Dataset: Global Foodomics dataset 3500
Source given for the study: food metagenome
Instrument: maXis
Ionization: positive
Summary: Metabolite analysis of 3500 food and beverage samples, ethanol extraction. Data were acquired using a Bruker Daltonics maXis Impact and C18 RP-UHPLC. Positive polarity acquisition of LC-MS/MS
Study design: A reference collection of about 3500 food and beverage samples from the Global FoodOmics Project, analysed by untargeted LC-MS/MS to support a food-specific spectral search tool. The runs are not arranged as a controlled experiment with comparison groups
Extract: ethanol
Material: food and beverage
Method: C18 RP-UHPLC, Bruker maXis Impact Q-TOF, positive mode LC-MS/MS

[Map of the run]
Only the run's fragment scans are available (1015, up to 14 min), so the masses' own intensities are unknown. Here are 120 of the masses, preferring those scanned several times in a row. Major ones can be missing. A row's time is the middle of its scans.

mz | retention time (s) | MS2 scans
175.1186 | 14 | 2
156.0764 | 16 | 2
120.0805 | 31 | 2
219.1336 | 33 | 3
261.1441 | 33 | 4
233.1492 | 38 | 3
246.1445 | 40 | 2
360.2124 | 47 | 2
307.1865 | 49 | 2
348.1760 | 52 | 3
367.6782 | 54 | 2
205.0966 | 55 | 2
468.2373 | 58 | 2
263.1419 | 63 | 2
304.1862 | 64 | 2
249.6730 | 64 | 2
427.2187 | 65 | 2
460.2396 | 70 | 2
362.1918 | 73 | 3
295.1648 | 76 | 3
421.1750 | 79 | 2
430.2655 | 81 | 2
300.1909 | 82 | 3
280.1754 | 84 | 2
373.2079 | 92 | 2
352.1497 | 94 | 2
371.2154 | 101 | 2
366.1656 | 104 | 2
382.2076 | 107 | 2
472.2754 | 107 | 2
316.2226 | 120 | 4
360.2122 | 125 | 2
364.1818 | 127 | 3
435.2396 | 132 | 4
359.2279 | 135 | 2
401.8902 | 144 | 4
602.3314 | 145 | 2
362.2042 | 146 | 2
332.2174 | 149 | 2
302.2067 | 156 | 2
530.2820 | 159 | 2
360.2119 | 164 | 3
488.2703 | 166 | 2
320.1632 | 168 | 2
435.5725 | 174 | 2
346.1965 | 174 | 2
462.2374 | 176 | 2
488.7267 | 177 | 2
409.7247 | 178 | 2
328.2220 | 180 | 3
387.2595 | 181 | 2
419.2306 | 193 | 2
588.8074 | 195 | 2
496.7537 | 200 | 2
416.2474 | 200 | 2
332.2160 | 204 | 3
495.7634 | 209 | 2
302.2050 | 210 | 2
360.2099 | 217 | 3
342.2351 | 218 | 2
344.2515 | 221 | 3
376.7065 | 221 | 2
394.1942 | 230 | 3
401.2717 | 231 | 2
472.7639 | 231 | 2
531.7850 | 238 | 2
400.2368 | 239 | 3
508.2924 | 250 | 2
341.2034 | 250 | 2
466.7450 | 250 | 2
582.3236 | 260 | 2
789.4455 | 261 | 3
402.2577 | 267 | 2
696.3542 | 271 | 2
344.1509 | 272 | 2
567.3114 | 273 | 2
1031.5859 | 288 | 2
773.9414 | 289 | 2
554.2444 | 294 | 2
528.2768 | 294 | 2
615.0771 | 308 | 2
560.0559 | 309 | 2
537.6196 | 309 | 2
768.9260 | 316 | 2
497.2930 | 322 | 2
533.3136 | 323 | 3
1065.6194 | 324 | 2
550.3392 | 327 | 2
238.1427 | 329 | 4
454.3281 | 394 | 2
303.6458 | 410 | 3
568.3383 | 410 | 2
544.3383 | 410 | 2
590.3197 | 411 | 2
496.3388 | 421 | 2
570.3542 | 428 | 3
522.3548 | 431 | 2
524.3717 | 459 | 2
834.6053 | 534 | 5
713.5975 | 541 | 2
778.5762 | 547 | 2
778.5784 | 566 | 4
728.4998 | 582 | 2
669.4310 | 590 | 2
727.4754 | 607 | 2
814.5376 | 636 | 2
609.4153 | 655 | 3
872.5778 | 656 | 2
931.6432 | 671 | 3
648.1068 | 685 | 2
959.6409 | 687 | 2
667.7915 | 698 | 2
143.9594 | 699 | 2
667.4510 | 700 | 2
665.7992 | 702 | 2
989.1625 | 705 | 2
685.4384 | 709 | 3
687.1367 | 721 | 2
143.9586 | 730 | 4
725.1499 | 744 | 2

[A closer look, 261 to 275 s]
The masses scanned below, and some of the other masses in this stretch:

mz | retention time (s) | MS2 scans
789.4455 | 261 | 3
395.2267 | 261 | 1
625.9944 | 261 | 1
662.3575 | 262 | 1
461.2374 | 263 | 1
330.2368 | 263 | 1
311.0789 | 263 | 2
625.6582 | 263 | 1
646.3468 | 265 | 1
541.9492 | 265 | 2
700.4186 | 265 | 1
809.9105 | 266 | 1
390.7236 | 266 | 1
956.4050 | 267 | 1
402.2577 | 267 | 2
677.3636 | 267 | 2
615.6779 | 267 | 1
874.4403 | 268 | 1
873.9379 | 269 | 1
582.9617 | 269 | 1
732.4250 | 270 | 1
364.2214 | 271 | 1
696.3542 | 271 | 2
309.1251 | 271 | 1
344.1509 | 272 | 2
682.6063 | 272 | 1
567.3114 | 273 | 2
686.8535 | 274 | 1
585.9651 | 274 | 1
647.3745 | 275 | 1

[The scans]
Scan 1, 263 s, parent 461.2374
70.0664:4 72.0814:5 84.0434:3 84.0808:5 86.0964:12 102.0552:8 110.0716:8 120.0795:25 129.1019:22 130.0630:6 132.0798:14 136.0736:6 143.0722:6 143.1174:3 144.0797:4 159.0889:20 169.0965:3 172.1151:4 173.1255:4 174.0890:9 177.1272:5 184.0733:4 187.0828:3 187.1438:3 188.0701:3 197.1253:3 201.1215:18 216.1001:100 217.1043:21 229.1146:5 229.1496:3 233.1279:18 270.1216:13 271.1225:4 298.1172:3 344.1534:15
Fragments with one fitting formula: 132.0798 C9H10N+, 102.0552 C4H8NO2+, 86.0964 C5H12N+, 72.0814 C4H10N+.

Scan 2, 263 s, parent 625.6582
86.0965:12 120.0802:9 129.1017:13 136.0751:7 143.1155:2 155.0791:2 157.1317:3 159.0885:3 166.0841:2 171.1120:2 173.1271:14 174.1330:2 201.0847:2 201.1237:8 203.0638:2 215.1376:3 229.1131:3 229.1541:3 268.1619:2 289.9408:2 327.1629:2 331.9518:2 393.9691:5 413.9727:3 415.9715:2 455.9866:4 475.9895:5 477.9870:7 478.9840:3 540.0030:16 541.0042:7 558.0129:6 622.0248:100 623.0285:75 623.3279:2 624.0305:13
Fragments with one fitting formula: 86.0965 C5H12N+.

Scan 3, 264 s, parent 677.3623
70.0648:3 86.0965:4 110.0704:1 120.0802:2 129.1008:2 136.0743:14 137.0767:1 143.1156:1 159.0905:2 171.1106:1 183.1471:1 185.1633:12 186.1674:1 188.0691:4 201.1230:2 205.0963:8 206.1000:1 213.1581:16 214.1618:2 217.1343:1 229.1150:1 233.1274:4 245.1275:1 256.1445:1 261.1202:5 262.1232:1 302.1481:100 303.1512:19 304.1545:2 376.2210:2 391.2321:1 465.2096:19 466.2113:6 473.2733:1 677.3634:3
Likely formula C36H48N6O7 ([M+H]+, ion C36H49N6O7+). Confidence 0.96. Class: Polypeptides.
Structure candidates for C36H48N6O7 [M+H]+, most likely first:
CCC(C)C(N)C(=O)NC(C(=O)NC(Cc1ccc(O)cc1)C(=O)N1CCCC1C(=O)NC(Cc1c[nH]c2ccccc12)C(=O)O)C(C)C (20%)
CCC(C)C(NC(=O)C(N)C(C)C)C(=O)NC(Cc1ccc(O)cc1)C(=O)N1CCCC1C(=O)NC(Cc1c[nH]c2ccccc12)C(=O)O (in silico) (13%)
other (67%)

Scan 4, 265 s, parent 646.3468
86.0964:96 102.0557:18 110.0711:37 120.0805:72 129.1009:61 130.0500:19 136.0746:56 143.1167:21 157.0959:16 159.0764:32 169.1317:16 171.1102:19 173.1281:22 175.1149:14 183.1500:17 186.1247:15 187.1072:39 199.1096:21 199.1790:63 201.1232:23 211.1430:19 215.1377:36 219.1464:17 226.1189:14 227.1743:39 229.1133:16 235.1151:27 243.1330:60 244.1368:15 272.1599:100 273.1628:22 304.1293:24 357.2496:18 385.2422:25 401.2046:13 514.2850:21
Fragments with one fitting formula: 130.0500 C5H8NO3+, 102.0557 C4H8NO2+, 86.0964 C5H12N+. Often a marker: 86.0964 (leucine or isoleucine immonium); isomers are possible.

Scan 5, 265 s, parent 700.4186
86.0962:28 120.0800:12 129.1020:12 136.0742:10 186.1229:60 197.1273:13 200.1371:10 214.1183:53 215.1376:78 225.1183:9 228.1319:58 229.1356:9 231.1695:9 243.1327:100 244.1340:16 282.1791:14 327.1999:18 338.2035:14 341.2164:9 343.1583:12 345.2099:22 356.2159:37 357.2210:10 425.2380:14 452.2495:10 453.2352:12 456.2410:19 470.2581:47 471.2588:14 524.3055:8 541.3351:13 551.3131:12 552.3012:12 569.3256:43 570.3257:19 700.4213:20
Fragments with one fitting formula: 86.0962 C5H12N+. Often a marker: 86.0962 (leucine or isoleucine immonium); isomers are possible.

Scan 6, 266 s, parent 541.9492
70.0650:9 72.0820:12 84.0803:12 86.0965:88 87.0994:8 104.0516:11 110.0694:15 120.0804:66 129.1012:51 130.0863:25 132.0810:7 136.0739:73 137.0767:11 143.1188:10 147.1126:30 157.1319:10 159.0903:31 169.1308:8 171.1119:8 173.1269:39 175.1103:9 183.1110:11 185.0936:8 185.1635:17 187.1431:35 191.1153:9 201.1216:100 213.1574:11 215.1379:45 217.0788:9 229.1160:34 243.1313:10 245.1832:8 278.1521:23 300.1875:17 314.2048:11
Fragments with one fitting formula: 132.0810 C9H10N+, 130.0863 C6H12NO2+, 86.0965 C5H12N+, 84.0803 C5H10N+, 70.0650 C4H8N+. Often a marker: 86.0965 (leucine or isoleucine immonium); isomers are possible.

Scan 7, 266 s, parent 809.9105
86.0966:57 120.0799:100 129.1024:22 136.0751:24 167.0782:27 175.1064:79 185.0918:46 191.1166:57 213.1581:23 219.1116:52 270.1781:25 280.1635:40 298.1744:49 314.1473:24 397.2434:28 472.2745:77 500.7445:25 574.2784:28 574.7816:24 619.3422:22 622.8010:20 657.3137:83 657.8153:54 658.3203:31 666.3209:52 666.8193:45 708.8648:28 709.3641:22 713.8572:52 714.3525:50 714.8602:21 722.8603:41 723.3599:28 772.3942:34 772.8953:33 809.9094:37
Fragments with one fitting formula: 86.0966 C5H12N+. Often a marker: 86.0966 (leucine or isoleucine immonium); isomers are possible.

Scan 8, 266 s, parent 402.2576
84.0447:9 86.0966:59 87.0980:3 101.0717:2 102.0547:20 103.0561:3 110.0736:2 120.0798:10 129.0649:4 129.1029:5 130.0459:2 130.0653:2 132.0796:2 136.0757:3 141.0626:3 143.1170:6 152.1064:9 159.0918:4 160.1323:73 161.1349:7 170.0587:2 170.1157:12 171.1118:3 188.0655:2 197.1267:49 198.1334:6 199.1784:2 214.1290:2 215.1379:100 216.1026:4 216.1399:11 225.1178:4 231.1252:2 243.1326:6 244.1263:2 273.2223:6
Likely formula C19H35N3O6 ([M+H]+, ion C19H36N3O6+). Confidence 0.97. Class: Polypeptides.

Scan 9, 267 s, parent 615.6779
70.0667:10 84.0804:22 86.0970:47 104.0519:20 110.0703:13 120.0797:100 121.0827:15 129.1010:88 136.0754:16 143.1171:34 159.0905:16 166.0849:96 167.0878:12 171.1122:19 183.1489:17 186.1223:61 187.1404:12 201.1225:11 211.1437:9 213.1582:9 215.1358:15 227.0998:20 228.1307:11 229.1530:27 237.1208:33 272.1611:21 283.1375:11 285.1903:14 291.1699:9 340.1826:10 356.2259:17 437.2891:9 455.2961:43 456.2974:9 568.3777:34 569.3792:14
Fragments with one fitting formula: 159.0905 C10H11N2+, 110.0703 C5H8N3+, 86.0970 C5H12N+, 84.0804 C5H10N+. Often a marker: 159.0905 (tryptophan immonium), 86.0970 (leucine or isoleucine immonium), 84.0804 (lysine or pipecolate immonium); isomers are possible.

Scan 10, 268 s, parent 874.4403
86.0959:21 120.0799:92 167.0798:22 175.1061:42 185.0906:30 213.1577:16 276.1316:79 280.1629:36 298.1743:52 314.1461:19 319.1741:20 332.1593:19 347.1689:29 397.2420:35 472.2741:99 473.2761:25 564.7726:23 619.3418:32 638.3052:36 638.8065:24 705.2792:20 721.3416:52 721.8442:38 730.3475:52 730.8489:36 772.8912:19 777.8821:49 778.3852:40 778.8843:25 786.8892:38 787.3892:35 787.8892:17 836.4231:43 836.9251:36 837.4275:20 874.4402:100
Fragments with one fitting formula: 86.0959 C5H12N+. Often a marker: 86.0959 (leucine or isoleucine immonium); isomers are possible.

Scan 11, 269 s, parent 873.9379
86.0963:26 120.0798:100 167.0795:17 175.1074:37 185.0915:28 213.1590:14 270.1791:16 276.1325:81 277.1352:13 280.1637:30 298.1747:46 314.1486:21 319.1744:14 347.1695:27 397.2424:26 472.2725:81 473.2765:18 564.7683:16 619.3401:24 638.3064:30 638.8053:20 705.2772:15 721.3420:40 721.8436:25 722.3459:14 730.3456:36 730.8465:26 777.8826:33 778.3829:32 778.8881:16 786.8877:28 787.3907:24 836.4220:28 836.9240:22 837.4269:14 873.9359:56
Fragments with one fitting formula: 86.0963 C5H12N+. Often a marker: 86.0963 (leucine or isoleucine immonium); isomers are possible.

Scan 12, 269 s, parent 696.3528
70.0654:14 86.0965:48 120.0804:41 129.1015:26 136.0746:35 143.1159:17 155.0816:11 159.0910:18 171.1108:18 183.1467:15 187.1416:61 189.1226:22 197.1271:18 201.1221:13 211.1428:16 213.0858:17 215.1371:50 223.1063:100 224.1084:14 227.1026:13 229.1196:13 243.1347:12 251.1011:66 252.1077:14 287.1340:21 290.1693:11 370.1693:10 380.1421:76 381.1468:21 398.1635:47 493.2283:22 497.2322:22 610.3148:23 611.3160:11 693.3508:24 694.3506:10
Fragments with one fitting formula: 159.0910 C10H11N2+, 86.0965 C5H12N+, 70.0654 C4H8N+. Often a marker: 159.0910 (tryptophan immonium), 86.0965 (leucine or isoleucine immonium); isomers are possible.

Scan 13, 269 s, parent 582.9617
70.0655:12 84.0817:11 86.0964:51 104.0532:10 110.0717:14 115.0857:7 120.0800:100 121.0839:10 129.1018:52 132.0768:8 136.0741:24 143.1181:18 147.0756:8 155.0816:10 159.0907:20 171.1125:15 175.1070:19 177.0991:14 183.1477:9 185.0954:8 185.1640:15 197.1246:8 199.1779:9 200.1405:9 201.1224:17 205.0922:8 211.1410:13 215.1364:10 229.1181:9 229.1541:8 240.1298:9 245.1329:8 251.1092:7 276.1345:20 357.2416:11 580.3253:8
Fragments with one fitting formula: 159.0907 C10H11N2+, 147.0756 C5H11N2O3+, 143.1181 C7H15N2O+, 86.0964 C5H12N+, 70.0655 C4H8N+. Often a marker: 159.0907 (tryptophan immonium), 86.0964 (leucine or isoleucine immonium); isomers are possible.

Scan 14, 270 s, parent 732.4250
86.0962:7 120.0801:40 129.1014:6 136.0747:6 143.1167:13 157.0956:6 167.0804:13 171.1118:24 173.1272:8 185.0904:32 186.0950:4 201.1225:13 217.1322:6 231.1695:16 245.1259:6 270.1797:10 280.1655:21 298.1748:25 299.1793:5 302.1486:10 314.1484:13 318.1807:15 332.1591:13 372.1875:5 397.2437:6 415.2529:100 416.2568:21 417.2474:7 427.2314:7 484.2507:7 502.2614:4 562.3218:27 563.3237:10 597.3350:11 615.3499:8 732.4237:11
Likely formula C36H57N7O9 ([M+H]+, ion C36H58N7O9+). Confidence 0.92.

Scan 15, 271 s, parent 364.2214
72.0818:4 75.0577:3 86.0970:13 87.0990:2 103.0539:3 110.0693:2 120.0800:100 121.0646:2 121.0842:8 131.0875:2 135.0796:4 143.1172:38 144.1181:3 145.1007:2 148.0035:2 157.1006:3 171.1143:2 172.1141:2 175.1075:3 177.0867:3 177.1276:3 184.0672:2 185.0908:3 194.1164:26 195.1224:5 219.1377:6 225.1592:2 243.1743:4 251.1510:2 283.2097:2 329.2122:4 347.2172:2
Likely formula C19H29N3O4 ([M+H]+, ion C19H30N3O4+). Confidence 0.97.

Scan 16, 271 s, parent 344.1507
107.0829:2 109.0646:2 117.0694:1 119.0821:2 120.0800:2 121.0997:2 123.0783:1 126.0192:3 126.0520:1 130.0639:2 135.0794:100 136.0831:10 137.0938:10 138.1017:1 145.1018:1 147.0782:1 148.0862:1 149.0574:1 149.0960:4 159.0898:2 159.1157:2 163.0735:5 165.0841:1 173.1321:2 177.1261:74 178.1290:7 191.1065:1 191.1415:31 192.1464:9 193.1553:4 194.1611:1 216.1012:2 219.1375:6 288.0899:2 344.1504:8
Tentative composition C16H26NO5S+. Confidence 0.84.

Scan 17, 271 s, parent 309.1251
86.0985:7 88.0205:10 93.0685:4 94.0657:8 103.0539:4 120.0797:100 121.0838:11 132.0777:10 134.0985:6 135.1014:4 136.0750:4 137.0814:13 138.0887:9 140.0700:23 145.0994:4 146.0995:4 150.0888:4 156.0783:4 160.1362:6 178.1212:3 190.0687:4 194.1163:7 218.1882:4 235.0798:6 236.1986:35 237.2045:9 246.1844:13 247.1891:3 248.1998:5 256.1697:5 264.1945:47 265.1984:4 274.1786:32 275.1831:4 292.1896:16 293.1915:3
Fragments with one fitting formula: 94.0657 C6H8N+.

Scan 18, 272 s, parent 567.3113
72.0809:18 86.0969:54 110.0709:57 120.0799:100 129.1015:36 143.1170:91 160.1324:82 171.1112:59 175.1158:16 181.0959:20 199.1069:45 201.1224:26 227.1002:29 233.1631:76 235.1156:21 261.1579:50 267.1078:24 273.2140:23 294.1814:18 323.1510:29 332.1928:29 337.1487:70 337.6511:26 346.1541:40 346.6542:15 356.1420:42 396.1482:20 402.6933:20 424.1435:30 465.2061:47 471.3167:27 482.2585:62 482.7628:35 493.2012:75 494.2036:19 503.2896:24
Fragments with one fitting formula: 86.0969 C5H12N+, 72.0809 C4H10N+. Often a marker: 86.0969 (leucine or isoleucine immonium); isomers are possible.

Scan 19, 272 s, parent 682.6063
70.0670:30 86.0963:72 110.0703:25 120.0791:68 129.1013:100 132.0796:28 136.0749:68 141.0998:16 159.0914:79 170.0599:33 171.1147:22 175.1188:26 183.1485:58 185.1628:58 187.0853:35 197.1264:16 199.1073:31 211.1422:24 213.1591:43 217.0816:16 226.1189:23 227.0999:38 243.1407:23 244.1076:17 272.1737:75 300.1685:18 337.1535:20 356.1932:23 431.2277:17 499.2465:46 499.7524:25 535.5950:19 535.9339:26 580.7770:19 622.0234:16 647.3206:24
Fragments with one fitting formula: 132.0796 C9H10N+, 110.0703 C5H8N3+, 86.0963 C5H12N+. Often a marker: 110.0703 (histidine immonium), 86.0963 (leucine or isoleucine immonium); isomers are possible.

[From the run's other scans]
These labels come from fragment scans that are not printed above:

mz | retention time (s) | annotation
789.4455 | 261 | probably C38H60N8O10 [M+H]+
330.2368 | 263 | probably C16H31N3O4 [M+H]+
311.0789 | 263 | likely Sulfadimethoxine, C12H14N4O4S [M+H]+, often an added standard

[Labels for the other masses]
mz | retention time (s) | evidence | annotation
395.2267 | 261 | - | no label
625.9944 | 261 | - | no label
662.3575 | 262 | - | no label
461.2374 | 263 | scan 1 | no label
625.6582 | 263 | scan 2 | no label
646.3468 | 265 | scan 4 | no label
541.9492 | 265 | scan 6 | no label
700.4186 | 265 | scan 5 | no label
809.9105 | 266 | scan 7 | no label
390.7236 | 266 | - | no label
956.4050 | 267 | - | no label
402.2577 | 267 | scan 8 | probably C19H35N3O6 [M+H]+
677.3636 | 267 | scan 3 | probably C36H48N6O7 [M+H]+
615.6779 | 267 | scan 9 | no label
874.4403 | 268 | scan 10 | no label
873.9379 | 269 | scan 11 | no label
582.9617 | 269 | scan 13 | no label
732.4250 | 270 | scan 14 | probably C36H57N7O9 [M+H]+
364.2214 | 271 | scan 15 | probably C19H29N3O4 [M+H]+
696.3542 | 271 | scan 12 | no label
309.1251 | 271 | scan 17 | no label
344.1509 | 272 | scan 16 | tentatively C16H26NO5S+
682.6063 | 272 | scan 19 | no label
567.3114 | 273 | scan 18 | no label
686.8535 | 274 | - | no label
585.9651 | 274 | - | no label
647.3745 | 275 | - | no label